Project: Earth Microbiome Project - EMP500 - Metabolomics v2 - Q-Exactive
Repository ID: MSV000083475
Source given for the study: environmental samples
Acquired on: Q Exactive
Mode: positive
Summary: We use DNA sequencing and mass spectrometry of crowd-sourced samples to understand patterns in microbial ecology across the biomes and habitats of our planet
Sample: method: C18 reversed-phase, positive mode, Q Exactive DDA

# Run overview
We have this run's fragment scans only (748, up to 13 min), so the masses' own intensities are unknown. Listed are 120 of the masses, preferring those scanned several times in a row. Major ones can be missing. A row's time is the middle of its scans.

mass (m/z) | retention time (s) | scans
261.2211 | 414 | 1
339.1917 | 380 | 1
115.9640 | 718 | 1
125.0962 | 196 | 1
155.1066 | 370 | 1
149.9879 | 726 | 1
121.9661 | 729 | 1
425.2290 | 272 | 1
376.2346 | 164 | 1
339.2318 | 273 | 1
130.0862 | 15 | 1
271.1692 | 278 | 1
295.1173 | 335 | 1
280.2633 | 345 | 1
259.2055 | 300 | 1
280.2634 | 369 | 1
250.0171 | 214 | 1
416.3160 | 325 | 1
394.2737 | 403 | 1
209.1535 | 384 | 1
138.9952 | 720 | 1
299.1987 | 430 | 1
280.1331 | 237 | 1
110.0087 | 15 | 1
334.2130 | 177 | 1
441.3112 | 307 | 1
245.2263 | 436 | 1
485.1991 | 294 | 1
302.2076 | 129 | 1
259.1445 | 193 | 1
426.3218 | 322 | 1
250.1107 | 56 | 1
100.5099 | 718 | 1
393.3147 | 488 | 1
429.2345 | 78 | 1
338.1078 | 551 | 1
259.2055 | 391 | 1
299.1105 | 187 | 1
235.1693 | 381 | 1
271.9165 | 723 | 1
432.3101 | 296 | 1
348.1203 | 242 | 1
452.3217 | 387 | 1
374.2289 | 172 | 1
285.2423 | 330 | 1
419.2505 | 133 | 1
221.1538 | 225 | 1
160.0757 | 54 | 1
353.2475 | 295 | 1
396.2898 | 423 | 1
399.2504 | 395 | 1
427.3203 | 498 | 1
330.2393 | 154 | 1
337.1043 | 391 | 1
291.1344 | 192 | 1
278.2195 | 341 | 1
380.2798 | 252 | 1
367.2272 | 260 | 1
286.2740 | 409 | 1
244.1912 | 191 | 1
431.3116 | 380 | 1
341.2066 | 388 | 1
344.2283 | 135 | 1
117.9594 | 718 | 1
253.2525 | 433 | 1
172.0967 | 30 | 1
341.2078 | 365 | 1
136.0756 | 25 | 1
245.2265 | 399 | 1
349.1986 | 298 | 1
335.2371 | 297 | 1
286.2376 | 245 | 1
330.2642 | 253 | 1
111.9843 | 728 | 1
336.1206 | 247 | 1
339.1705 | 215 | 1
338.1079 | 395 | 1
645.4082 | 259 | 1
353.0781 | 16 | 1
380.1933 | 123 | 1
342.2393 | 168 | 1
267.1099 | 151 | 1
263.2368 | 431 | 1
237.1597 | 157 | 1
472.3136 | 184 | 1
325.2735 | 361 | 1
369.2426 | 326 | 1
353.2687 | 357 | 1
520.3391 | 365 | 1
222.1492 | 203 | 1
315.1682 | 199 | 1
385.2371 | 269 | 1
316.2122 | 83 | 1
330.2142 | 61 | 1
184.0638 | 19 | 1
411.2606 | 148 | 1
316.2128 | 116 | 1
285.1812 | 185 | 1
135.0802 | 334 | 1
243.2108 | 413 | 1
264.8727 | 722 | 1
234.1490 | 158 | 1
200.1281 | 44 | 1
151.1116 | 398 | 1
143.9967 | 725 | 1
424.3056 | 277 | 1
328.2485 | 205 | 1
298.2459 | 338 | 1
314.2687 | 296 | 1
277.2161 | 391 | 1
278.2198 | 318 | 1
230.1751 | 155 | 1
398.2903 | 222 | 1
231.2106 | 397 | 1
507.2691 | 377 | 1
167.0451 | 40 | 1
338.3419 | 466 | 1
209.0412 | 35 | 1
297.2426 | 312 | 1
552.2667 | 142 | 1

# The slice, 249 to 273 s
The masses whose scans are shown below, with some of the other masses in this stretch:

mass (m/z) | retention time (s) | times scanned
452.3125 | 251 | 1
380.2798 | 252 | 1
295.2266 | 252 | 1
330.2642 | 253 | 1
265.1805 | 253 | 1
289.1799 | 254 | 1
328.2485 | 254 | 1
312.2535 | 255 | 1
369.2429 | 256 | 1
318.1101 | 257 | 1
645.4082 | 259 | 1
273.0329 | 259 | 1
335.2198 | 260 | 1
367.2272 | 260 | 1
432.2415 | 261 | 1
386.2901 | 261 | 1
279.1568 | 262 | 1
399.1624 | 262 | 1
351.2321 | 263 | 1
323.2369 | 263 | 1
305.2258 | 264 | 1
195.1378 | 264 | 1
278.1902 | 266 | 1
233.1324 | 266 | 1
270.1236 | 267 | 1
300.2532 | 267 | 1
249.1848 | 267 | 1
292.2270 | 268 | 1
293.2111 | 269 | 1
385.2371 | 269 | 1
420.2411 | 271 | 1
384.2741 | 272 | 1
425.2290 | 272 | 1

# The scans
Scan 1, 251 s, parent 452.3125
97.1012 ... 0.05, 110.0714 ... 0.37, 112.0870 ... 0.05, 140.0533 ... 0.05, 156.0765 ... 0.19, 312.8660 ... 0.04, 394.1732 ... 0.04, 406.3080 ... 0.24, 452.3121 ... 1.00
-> Ion C24H42N3O5+, likely [M+H]+ of C24H41N3O5; structure open. Confidence 0.92. Likely class: Carboxylic acids and derivatives.
Structure candidates for C24H41N3O5 [M+H]+, most likely first: O=C(O)CCCCCCCCCCCCCCCCC(=O)NC(Cc1cnc[nH]1)C(=O)O (in silico) 12% | O=C(CCCCCCCC1OC1CCCCCCCCO)NC(Cc1cnc[nH]1)C(=O)O (in silico) 4% | none of these 84%
Peak formulas, by exact mass: 97.1012 C7H13+ | 110.0714 C5H8N3+ | 112.0870 C5H10N3+ | 156.0765 C6H10N3O2+ | 452.3121 C24H42N3O5+ (precursor)

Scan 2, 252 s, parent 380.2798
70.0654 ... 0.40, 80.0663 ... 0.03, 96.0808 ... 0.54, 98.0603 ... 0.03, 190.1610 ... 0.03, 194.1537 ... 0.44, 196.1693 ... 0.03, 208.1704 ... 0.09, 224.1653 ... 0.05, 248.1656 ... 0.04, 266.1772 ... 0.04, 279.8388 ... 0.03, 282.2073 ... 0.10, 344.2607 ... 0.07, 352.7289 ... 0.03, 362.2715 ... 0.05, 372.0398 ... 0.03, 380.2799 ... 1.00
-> Best ion formula, uncertain: C22H38NO4+. Confidence 0.89.
Peak formulas, by exact mass: 70.0654 C4H8N+ | 96.0808 C6H10N+ | 98.0603 C5H8NO+ | 194.1537 C12H20NO+ | 196.1693 C12H22NO+ | 208.1704 C13H22NO+ | 224.1653 C13H22NO2+ | 282.2073 C16H28NO3+ (C6H10O lost) | 380.2799 C22H38NO4+ (precursor)

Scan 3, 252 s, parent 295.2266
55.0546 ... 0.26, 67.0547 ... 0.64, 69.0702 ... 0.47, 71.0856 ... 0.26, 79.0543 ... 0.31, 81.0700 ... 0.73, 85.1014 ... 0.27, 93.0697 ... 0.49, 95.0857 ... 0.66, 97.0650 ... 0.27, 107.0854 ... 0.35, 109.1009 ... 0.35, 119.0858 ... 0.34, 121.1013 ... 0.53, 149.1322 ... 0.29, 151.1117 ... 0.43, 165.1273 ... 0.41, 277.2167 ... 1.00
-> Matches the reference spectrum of FA 18:3;O: C18H30O3, ion [M+H]+. Class: fatty acid.
Peak formulas, by exact mass: 55.0546 C4H7+ | 67.0547 C5H7+ | 69.0702 C5H9+ | 71.0856 C5H11+ | 79.0543 C6H7+ | 81.0700 C6H9+ | 85.1014 C6H13+ | 93.0697 C7H9+ | 95.0857 C7H11+ | 97.0650 C6H9O+ | 107.0854 C8H11+ | 109.1009 C8H13+ | 119.0858 C9H11+ | 121.1013 C9H13+ | 149.1322 C11H17+ | 151.1117 C10H15O+ | 165.1273 C11H17O+ | 277.2167 C18H29O2+ (H2O lost)

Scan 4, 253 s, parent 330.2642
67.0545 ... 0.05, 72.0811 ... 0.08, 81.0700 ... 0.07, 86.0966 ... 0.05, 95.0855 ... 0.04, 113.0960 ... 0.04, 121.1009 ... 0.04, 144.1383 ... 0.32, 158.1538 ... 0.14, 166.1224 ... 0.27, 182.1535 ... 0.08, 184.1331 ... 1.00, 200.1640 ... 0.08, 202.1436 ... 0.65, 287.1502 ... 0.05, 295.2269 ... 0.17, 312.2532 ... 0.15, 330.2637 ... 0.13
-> Composition C18H36NO4+; not identified further. Confidence 0.98.
Peak formulas, by exact mass: 67.0545 C5H7+ | 72.0811 C4H10N+ | 81.0700 C6H9+ | 86.0966 C5H12N+ | 113.0960 C7H13O+ | 144.1383 C8H18NO+ | 158.1538 C9H20NO+ | 166.1224 C10H16NO+ | 182.1535 C11H20NO+ | 184.1331 C10H18NO2+ | 200.1640 C11H22NO2+ | 202.1436 C10H20NO3+ | 295.2269 C18H31O3+ (H2O + NH3 lost) | 312.2532 C18H34NO3+ (H2O lost) | 330.2637 C18H36NO4+ (precursor)

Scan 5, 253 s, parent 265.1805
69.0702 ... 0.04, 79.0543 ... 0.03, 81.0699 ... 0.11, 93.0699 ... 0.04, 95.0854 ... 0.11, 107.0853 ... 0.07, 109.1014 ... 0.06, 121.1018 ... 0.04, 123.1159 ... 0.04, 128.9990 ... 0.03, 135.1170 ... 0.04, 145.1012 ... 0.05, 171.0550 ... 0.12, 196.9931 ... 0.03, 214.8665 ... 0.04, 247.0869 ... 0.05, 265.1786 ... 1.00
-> Best ion formula, uncertain: C16H25O3+. A better scan would help confirm this. Confidence 0.84.
Peak formulas, by exact mass: 69.0702 C5H9+ | 79.0543 C6H7+ | 81.0699 C6H9+ | 93.0699 C7H9+ | 95.0854 C7H11+ | 107.0853 C8H11+ | 109.1014 C8H13+ | 121.1018 C9H13+ | 123.1159 C9H15+ | 135.1170 C10H15+ | 145.1012 C11H13+ | 265.1786 C16H25O3+ (precursor)

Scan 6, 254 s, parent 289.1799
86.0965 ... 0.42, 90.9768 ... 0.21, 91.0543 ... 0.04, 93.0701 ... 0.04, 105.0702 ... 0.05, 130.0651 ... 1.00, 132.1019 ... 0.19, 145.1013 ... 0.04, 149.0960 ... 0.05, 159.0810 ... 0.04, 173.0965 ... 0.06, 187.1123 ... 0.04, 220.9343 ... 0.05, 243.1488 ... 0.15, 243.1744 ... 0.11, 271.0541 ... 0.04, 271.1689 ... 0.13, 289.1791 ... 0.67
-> Mass differences fit H2O to 271.1689, CH2O2 to 243.1744. Fragments with one fitting formula: 86.0965 C5H12N+.

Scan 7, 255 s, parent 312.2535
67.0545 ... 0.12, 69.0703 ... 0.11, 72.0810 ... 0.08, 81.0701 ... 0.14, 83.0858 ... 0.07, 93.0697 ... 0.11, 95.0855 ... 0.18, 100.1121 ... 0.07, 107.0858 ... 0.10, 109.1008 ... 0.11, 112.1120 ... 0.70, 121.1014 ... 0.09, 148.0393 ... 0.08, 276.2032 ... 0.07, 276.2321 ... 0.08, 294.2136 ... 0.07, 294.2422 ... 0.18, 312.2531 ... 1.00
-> Composition C18H34NO3+; not identified further. Confidence 0.98.
Peak formulas, by exact mass: 67.0545 C5H7+ | 69.0703 C5H9+ | 72.0810 C4H10N+ | 81.0701 C6H9+ | 83.0858 C6H11+ | 93.0697 C7H9+ | 95.0855 C7H11+ | 100.1121 C6H14N+ | 107.0858 C8H11+ | 109.1008 C8H13+ | 112.1120 C7H14N+ | 121.1014 C9H13+ | 276.2321 C18H30NO+ (2 H2O lost) | 294.2422 C18H32NO2+ (H2O lost) | 312.2531 C18H34NO3+ (precursor)

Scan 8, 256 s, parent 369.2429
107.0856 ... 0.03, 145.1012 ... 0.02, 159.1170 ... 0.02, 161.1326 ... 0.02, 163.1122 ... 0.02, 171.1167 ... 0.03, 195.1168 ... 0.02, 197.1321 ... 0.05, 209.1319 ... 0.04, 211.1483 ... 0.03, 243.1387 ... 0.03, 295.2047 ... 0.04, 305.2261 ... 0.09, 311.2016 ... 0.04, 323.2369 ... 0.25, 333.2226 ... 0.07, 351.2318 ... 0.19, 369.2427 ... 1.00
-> Composition C24H33O3+; not identified further. Confidence 1.00. Likely class: Steroids and steroid derivatives.
Peak formulas, by exact mass: 107.0856 C8H11+ | 145.1012 C11H13+ | 159.1170 C12H15+ | 161.1326 C12H17+ | 163.1122 C11H15O+ | 171.1167 C13H15+ | 195.1168 C15H15+ | 197.1321 C15H17+ | 209.1319 C16H17+ | 211.1483 C16H19+ | 243.1387 C16H19O2+ | 295.2047 C21H27O+ (C3H6O2 lost) | 305.2261 C23H29+ (CH2O2 + H2O lost) | 323.2369 C23H31O+ (CH2O2 lost) | 351.2318 C24H31O2+ (H2O lost) | 369.2427 C24H33O3+ (precursor)

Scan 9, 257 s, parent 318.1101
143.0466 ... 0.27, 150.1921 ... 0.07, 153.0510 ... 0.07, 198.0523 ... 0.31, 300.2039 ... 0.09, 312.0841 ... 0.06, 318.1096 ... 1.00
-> Best ion formula, uncertain: C18H17NNaO3+. Confidence 0.57.
Structure candidates for C18H17NO3 [M+Na]+, most likely first: 1-ethyl-3-hydroxy-3-phenacylindol-2-one, CCN1C(=O)C(O)(CC(=O)c2ccccc2)c2ccccc21 38% | none of these 62%
Peak formulas, by exact mass: 143.0466 C8H8NaO+ | 198.0523 C10H9NNaO2+ | 318.1096 C18H17NNaO3+ (precursor)

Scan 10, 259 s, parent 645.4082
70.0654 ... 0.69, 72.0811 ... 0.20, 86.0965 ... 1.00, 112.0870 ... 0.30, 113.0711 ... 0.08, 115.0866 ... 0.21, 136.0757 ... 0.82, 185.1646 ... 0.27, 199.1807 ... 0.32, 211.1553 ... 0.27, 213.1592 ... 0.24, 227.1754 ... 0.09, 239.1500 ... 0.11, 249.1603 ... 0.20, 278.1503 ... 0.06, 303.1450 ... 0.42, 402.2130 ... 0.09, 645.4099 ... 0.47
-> Ion C32H53N8O6+, likely [M+H]+ of C32H52N8O6; structure open. Confidence 0.98. Likely class: Carboxylic acids and derivatives.
Peak formulas, by exact mass: 70.0654 C4H8N+ | 72.0811 C4H10N+ | 86.0965 C5H12N+ | 112.0870 C5H10N3+ | 113.0711 C5H9N2O+ | 115.0866 C5H11N2O+ | 136.0757 C8H10NO+ | 185.1646 C10H21N2O+ | 199.1807 C11H23N2O+ | 211.1553 C10H19N4O+ | 213.1592 C11H21N2O2+ | 227.1754 C12H23N2O2+ | 239.1500 C11H19N4O2+ | 249.1603 C14H21N2O2+ | 278.1503 C14H20N3O3+ | 303.1450 C15H19N4O3+ | 402.2130 C20H28N5O4+ | 645.4099 C32H53N8O6+ (precursor)

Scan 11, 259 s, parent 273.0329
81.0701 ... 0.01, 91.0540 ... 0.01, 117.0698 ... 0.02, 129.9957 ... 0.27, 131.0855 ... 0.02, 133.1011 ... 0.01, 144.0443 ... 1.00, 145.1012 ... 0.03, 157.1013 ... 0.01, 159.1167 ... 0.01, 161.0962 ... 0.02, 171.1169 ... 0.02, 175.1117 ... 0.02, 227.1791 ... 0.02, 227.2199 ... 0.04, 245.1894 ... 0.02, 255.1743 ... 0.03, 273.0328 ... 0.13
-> [M+H]+ of C13H8N2O3S, probably Indolokine A5, O=C(O)c1csc(C(=O)c2c[nH]c3ccccc23)n1. Confidence 0.71. Likely class: Indoles and derivatives.
Structure candidates for C13H8N2O3S [M+H]+, most likely first: Indolokine A5, O=C(O)c1csc(C(=O)c2c[nH]c3ccccc23)n1 71% | 1H-indole-3-carbonyl 1,3-thiazole-4-carboxylate, O=C(OC(=O)c1c[nH]c2ccccc12)c1cscn1 3% | none of these 26%
Peak formulas, by exact mass: 129.9957 C4H4NO2S+ (piece *c1nc(C(=O)O)cs1) | 144.0443 C9H6NO+ (piece *C(=O)c1c[nH]c2ccccc12) | 273.0328 C13H9N2O3S+ (precursor)

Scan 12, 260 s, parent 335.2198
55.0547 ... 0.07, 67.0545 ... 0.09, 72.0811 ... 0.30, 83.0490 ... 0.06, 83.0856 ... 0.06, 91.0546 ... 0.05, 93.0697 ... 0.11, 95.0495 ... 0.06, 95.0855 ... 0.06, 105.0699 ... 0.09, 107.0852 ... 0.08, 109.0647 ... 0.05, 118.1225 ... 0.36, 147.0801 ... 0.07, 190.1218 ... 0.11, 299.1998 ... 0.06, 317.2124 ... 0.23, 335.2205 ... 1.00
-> Best ion formula, uncertain: C18H32NaO4+. Another ion of the same compound would help confirm this.

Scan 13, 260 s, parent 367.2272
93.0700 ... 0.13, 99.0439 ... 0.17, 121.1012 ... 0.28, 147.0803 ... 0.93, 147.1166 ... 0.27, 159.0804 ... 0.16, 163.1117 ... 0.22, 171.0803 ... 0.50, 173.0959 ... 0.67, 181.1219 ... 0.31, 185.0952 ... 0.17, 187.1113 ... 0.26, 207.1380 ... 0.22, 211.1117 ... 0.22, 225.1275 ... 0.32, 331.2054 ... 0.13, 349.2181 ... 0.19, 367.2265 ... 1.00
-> Composition C24H31O3+; not identified further. Confidence 0.99. Likely class: Steroids and steroid derivatives.
Peak formulas, by exact mass: 93.0700 C7H9+ | 99.0439 C5H7O2+ | 121.1012 C9H13+ | 147.0803 C10H11O+ | 147.1166 C11H15+ | 159.0804 C11H11O+ | 163.1117 C11H15O+ | 171.0803 C12H11O+ | 173.0959 C12H13O+ | 181.1219 C11H17O2+ | 185.0952 C13H13O+ | 187.1113 C13H15O+ | 207.1380 C13H19O2+ | 211.1117 C15H15O+ | 225.1275 C16H17O+ | 331.2054 C24H27O+ (2 H2O lost) | 367.2265 C24H31O3+ (precursor)

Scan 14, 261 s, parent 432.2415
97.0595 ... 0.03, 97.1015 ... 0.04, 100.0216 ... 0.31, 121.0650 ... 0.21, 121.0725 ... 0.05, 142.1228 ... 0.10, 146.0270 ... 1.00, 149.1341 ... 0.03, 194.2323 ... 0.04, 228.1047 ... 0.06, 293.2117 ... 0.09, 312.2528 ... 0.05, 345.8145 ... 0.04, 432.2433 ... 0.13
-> Formula candidates: C21H38NO6S+ 0.86. Top candidate: [M+H]+ of C21H37NO6S. Under C21H38NO6S+: assigned ions: 312.2528 C18H34NO3+, 293.2117 C18H29O3+, 228.1047 C11H18NO2S+, 146.0270 C5H8NO2S+, 142.1228 C8H16NO+, 121.0650 C8H9O+, 100.0216 C4H6NS+, 97.1015 C7H13+.

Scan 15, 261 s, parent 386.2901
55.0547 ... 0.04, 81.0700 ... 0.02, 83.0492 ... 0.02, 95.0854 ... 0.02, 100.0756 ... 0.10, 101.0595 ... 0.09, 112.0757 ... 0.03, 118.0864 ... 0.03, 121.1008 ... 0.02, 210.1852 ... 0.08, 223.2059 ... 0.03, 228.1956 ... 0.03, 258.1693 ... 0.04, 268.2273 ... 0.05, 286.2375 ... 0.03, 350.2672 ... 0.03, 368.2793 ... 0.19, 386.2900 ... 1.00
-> Composition C21H40NO5+; not identified further. Confidence 0.99.
Peak formulas, by exact mass: 55.0547 C4H7+ | 81.0700 C6H9+ | 83.0492 C5H7O+ | 95.0854 C7H11+ | 100.0756 C5H10NO+ | 101.0595 C5H9O2+ | 112.0757 C6H10NO+ | 118.0864 C5H12NO2+ | 121.1008 C9H13+ | 210.1852 C13H24NO+ | 223.2059 C15H27O+ | 228.1956 C13H26NO2+ | 258.1693 C13H24NO4+ | 268.2273 C16H30NO2+ | 286.2375 C16H32NO3+ | 368.2793 C21H38NO4+ (H2O lost) | 386.2900 C21H40NO5+ (precursor)

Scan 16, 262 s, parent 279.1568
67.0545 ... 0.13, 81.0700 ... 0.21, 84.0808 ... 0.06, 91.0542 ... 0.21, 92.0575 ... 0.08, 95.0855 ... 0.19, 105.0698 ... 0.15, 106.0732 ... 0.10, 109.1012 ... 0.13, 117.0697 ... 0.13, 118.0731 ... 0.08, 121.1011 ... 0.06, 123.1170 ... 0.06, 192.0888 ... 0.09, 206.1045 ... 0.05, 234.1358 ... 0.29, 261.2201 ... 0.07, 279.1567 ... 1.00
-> Mass differences fit CH3NO to 234.1358. Fragments with one fitting formula: 123.1170 C9H15+, 121.1011 C9H13+, 109.1012 C8H13+, 95.0855 C7H11+, 84.0808 C5H10N+, 81.0700 C6H9+, 67.0545 C5H7+.

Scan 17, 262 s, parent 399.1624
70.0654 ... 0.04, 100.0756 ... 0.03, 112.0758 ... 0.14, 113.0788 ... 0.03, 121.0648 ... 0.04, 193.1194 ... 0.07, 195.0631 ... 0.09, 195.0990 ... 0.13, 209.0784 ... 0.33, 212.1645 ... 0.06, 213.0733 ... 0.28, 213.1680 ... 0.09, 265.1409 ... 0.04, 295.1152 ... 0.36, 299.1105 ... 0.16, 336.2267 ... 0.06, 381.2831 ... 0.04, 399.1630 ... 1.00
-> Fragments with one fitting formula: 121.0648 C8H9O+, 112.0758 C6H10NO+, 100.0756 C5H10NO+, 70.0654 C4H8N+.

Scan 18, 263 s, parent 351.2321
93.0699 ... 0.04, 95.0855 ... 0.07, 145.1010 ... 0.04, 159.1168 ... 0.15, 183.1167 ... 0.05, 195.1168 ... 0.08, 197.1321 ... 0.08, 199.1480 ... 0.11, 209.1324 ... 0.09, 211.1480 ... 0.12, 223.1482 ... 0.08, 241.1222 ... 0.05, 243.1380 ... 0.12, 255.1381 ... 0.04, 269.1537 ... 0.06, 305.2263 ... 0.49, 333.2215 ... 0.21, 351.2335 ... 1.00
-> Composition C24H31O2+; not identified further. Confidence 1.00. Likely class: Steroids and steroid derivatives.
Peak formulas, by exact mass: 93.0699 C7H9+ | 95.0855 C7H11+ | 145.1010 C11H13+ | 159.1168 C12H15+ | 183.1167 C14H15+ | 195.1168 C15H15+ | 197.1321 C15H17+ | 199.1480 C15H19+ | 209.1324 C16H17+ | 211.1480 C16H19+ | 223.1482 C17H19+ | 241.1222 C16H17O2+ | 243.1380 C16H19O2+ | 255.1381 C17H19O2+ (C7H12 lost) | 269.1537 C18H21O2+ (C6H10 lost) | 305.2263 C23H29+ (CH2O2 lost) | 333.2215 C24H29O+ (H2O lost) | 351.2335 C24H31O2+ (precursor)

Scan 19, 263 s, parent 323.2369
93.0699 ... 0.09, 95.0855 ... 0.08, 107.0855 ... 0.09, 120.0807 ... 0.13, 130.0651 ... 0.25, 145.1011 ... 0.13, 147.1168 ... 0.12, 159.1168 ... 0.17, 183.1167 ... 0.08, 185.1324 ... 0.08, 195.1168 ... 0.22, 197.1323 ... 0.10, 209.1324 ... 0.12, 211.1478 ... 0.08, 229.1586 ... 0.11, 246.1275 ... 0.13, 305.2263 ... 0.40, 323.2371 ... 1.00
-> Mass differences fit H2O to 305.2263. Fragments with one fitting formula: 159.1168 C12H15+, 147.1168 C11H15+, 145.1011 C11H13+, 120.0807 C8H10N+, 107.0855 C8H11+, 95.0855 C7H11+, 93.0699 C7H9+.

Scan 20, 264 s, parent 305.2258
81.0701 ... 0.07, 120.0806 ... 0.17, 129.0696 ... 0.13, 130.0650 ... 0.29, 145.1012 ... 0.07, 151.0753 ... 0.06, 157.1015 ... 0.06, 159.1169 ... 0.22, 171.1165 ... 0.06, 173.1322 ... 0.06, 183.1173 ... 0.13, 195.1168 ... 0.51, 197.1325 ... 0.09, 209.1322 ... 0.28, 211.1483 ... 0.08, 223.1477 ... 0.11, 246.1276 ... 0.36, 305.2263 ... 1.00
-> Fragments with one fitting formula: 173.1322 C13H17+, 171.1165 C13H15+, 159.1169 C12H15+, 157.1015 C12H13+, 145.1012 C11H13+, 129.0696 C10H9+, 81.0701 C6H9+.

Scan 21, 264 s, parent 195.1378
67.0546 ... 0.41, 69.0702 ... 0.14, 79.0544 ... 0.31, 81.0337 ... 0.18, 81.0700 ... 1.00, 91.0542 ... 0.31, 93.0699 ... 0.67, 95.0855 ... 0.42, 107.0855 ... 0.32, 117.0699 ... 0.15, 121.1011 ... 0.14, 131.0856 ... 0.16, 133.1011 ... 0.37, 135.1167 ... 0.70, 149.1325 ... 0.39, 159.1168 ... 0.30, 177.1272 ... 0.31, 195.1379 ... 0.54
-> Composition C12H19O2+; not identified further. Confidence 1.00.
Peak formulas, by exact mass: 67.0546 C5H7+ | 69.0702 C5H9+ | 79.0544 C6H7+ | 81.0337 C5H5O+ | 81.0700 C6H9+ | 91.0542 C7H7+ | 93.0699 C7H9+ | 95.0855 C7H11+ | 107.0855 C8H11+ (C4H8O2 lost) | 117.0699 C9H9+ | 121.1011 C9H13+ (C3H6O2 lost) | 131.0856 C10H11+ | 133.1011 C10H13+ (C2H6O2 lost) | 135.1167 C10H15+ (C2H4O2 lost) | 149.1325 C11H17+ (CH2O2 lost) | 159.1168 C12H15+ (2 H2O lost) | 177.1272 C12H17O+ (H2O lost) | 195.1379 C12H19O2+ (precursor)

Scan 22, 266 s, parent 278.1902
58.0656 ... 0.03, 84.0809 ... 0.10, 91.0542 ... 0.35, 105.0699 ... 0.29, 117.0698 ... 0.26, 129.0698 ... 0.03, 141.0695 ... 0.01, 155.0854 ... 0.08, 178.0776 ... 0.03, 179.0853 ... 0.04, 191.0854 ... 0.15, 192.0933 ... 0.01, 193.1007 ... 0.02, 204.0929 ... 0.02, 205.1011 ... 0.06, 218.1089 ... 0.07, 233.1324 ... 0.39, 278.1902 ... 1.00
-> Putatively Amitriptyline (C20H23N, [M+H]+): CN(C)CCC=C1c2ccccc2CCc2ccccc21. Compound class: Benzenoids / Dibenzocycloheptenes.
Peak formulas, by exact mass: 58.0656 C3H8N+ dimethyliminium | 84.0809 C5H10N+ | 91.0542 C7H7+ benzyl/tropylium | 105.0699 C8H9+ | 117.0698 C9H9+ | 129.0698 C10H9+ | 141.0695 C11H9+ | 155.0854 C12H11+ | 179.0853 C14H11+ (C6H13N lost) | 191.0854 C15H11+ (C5H13N lost) | 193.1007 C15H13+ (C5H11N lost) | 205.1011 C16H13+ (piece *C=C1c2ccccc2CCc2ccccc21) | 218.1089 C17H14+• | 233.1324 C18H17+ (C2H7N lost) | 278.1902 C20H24N+ (precursor)

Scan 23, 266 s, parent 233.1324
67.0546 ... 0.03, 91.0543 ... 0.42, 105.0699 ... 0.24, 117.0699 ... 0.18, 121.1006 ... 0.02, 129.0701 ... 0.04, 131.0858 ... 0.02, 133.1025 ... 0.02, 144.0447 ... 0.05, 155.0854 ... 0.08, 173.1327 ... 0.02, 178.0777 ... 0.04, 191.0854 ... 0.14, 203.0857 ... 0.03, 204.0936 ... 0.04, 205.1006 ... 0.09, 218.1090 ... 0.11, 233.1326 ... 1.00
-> Composition C18H17+; not identified further. Confidence 1.00.
Peak formulas, by exact mass: 67.0546 C5H7+ | 91.0543 C7H7+ | 105.0699 C8H9+ | 117.0699 C9H9+ | 129.0701 C10H9+ | 131.0858 C10H11+ | 155.0854 C12H11+ (C6H6 lost) | 191.0854 C15H11+ (C3H6 lost) | 203.0857 C16H11+ (C2H6 lost) | 205.1006 C16H13+ (C2H4 lost) | 218.1090 C17H14+• | 233.1326 C18H17+ (precursor)

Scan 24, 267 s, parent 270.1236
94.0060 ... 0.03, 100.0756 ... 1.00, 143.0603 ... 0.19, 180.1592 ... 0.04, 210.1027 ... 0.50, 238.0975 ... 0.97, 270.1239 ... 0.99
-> Ion C15H16N3O2+, likely [M+H]+ of C15H15N3O2; structure open. Confidence 0.76.
Peak formulas, by exact mass: 100.0756 C5H10NO+ | 143.0603 C9H7N2+ | 210.1027 C13H12N3+ (C2H4O2 lost) | 238.0975 C14H12N3O+ (CH4O lost) | 270.1239 C15H16N3O2+ (precursor)

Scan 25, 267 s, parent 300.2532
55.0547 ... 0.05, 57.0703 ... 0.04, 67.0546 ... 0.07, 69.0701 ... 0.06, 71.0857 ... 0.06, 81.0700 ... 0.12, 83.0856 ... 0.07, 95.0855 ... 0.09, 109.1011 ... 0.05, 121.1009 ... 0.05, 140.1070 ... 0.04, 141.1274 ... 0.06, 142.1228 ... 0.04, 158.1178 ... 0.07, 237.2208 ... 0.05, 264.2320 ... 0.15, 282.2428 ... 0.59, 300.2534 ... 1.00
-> Composition C17H34NO3+; not identified further. Confidence 0.97.
Peak formulas, by exact mass: 55.0547 C4H7+ | 57.0703 C4H9+ | 67.0546 C5H7+ | 69.0701 C5H9+ | 71.0857 C5H11+ | 81.0700 C6H9+ | 83.0856 C6H11+ | 95.0855 C7H11+ | 109.1011 C8H13+ | 121.1009 C9H13+ | 140.1070 C8H14NO+ | 141.1274 C9H17O+ | 142.1228 C8H16NO+ | 158.1178 C8H16NO2+ | 237.2208 C16H29O+ (CH5NO2 lost) | 264.2320 C17H30NO+ (2 H2O lost) | 282.2428 C17H32NO2+ (H2O lost) | 300.2534 C17H34NO3+ (precursor)

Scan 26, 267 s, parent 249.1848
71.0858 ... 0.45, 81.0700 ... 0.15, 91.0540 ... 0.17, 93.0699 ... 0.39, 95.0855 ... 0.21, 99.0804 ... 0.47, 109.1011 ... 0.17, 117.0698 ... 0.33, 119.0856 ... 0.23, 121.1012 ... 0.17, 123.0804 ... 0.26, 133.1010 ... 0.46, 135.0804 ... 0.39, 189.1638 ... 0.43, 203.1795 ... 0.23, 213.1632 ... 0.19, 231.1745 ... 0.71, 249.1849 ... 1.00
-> Composition C16H25O2+; not identified further. Confidence 1.00.
Peak formulas, by exact mass: 71.0858 C5H11+ | 81.0700 C6H9+ | 91.0540 C7H7+ | 93.0699 C7H9+ | 95.0855 C7H11+ | 99.0804 C6H11O+ | 109.1011 C8H13+ | 117.0698 C9H9+ | 119.0856 C9H11+ | 121.1012 C9H13+ | 123.0804 C8H11O+ | 133.1010 C10H13+ | 135.0804 C9H11O+ | 189.1638 C14H21+ (C2H4O2 lost) | 203.1795 C15H23+ (CH2O2 lost) | 213.1632 C16H21+ (2 H2O lost) | 231.1745 C16H23O+ (H2O lost) | 249.1849 C16H25O2+ (precursor)

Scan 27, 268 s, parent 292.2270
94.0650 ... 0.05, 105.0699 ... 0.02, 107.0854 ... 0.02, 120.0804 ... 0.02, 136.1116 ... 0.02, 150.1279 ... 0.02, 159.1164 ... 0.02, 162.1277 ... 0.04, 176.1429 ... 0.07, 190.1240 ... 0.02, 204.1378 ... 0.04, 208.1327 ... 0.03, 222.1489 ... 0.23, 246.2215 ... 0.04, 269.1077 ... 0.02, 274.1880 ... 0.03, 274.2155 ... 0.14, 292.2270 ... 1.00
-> Composition C18H30NO2+; not identified further. Confidence 0.99.
Peak formulas, by exact mass: 94.0650 C6H8N+ | 105.0699 C8H9+ | 107.0854 C8H11+ | 120.0804 C8H10N+ | 136.1116 C9H14N+ | 150.1279 C10H16N+ | 159.1164 C12H15+ | 162.1277 C11H16N+ | 176.1429 C12H18N+ | 204.1378 C13H18NO+ (C5H12O lost) | 208.1327 C12H18NO2+ (C6H12 lost) | 222.1489 C13H20NO2+ (C5H10 lost) | 246.2215 C17H28N+ (CH2O2 lost) | 274.2155 C18H28NO+ (H2O lost) | 292.2270 C18H30NO2+ (precursor)

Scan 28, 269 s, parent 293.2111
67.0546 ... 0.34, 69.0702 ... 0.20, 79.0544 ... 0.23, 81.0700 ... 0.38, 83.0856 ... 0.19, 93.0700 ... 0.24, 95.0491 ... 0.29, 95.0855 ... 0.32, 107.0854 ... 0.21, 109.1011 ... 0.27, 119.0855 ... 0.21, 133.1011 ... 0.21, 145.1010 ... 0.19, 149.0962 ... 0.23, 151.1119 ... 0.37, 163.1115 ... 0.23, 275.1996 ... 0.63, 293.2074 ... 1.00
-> Lipid FA 18:2;O3 (C18H32O5, [M+H-2H2O]+), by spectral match. Only the carbons, unsaturation and extra oxygens of the chain are known. (fatty acid).
Peak formulas, by exact mass: 67.0546 C5H7+ | 69.0702 C5H9+ | 79.0544 C6H7+ | 81.0700 C6H9+ | 83.0856 C6H11+ | 93.0700 C7H9+ | 95.0491 C6H7O+ | 95.0855 C7H11+ | 107.0854 C8H11+ | 109.1011 C8H13+ | 119.0855 C9H11+ | 133.1011 C10H13+ | 145.1010 C11H13+ | 149.0962 C10H13O+ | 151.1119 C10H15O+ | 163.1115 C11H15O+ | 275.1996 C18H27O2+ (H2O lost)

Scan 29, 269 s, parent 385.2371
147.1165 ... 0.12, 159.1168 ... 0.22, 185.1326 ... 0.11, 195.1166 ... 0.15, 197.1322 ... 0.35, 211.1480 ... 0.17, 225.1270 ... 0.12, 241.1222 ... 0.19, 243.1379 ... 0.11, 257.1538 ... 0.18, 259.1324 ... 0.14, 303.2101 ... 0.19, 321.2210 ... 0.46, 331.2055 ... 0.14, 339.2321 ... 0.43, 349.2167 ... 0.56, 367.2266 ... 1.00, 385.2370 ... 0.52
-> Composition C24H33O4+; not identified further. Confidence 1.00. Likely class: Steroids and steroid derivatives.
Structure candidates for C24H34O5 [M+H-H2O]+, most likely first: Dehydrocholic acid, CC(CCC(=O)O)C1CCC2C3C(=O)CC4CC(=O)CCC4(C)C3CC(=O)C12C 20% | 3,12,15-Trioxo-5beta-cholan-24-oic Acid, CC(CCC(=O)O)C1CC(=O)C2C3CCC4CC(=O)CCC4(C)C3CC(=O)C12C 7% | none of these 73%
Peak formulas, by exact mass: 147.1165 C11H15+ | 159.1168 C12H15+ | 185.1326 C14H17+ | 195.1166 C15H15+ | 197.1322 C15H17+ | 211.1480 C16H19+ | 225.1270 C16H17O+ | 241.1222 C16H17O2+ | 243.1379 C16H19O2+ | 257.1538 C17H21O2+ | 259.1324 C16H19O3+ | 303.2101 C23H27+ | 321.2210 C23H29O+ (CH2O2 + H2O lost) | 331.2055 C24H27O+ (3 H2O lost) | 339.2321 C23H31O2+ (CH2O2 lost) | 349.2167 C24H29O2+ (2 H2O lost) | 367.2266 C24H31O3+ (H2O lost) | 385.2370 C24H33O4+ (precursor)

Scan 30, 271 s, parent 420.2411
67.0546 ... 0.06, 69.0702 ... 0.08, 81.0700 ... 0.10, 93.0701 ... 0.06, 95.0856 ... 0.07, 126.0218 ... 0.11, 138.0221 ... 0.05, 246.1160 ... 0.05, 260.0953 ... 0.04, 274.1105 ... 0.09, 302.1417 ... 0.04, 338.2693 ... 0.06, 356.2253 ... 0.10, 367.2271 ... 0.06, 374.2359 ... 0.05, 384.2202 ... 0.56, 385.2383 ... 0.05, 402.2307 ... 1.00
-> Best ion formula, uncertain: C20H38NO6S+. Confidence 0.81.
Peak formulas, by exact mass: 67.0546 C5H7+ | 69.0702 C5H9+ | 81.0700 C6H9+ | 93.0701 C7H9+ | 95.0856 C7H11+ | 126.0218 C2H8NO3S+ | 138.0221 C3H8NO3S+ | 246.1160 C11H20NO3S+ | 260.0953 C11H18NO4S+ | 274.1105 C12H20NO4S+ | 302.1417 C14H24NO4S+ | 338.2693 C20H36NO3+ (H2O3S lost) | 356.2253 C19H34NO3S+ (CH2O2 + H2O lost) | 374.2359 C19H36NO4S+ (CH2O2 lost) | 384.2202 C20H34NO4S+ (2 H2O lost) | 402.2307 C20H36NO5S+ (H2O lost)

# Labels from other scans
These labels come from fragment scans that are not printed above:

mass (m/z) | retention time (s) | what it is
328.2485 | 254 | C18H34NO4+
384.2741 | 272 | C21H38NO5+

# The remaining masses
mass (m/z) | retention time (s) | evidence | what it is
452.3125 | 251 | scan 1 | probably C24H41N3O5 [M+H]+
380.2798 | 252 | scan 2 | tentatively C22H38NO4+
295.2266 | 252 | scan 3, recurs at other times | putatively FA 18:3;O, C18H30O3 [M+H]+ (perhaps background, or a peak's tail)
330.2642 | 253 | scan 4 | C18H36NO4+
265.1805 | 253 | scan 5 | tentatively C16H25O3+
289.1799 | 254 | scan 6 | unlabelled
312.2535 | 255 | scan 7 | C18H34NO3+
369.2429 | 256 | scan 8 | C24H33O3+
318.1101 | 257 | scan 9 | tentatively C18H17NNaO3+
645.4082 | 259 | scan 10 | probably C32H52N8O6 [M+H]+
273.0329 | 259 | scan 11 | likely Indolokine A5, C13H8N2O3S [M+H]+
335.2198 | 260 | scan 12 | tentatively C18H32NaO4+
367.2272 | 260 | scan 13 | C24H31O3+
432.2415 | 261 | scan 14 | unlabelled
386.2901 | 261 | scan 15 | C21H40NO5+
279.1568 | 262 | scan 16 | unlabelled
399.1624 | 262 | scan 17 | unlabelled
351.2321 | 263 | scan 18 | C24H31O2+
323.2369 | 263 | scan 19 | unlabelled
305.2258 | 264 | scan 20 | unlabelled
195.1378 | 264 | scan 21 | C12H19O2+
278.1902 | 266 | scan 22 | putatively Amitriptyline, C20H23N [M+H]+
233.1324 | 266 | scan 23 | C18H17+
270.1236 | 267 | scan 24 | probably C15H15N3O2 [M+H]+
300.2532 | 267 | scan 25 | C17H34NO3+
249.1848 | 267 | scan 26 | C16H25O2+
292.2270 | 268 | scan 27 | C18H30NO2+
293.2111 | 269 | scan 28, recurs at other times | putatively FA 18:2;O3, C18H32O5 [M+H-2H2O]+ (perhaps background, or a peak's tail)
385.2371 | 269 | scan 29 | C24H33O4+
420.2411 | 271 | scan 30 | tentatively C20H38NO6S+
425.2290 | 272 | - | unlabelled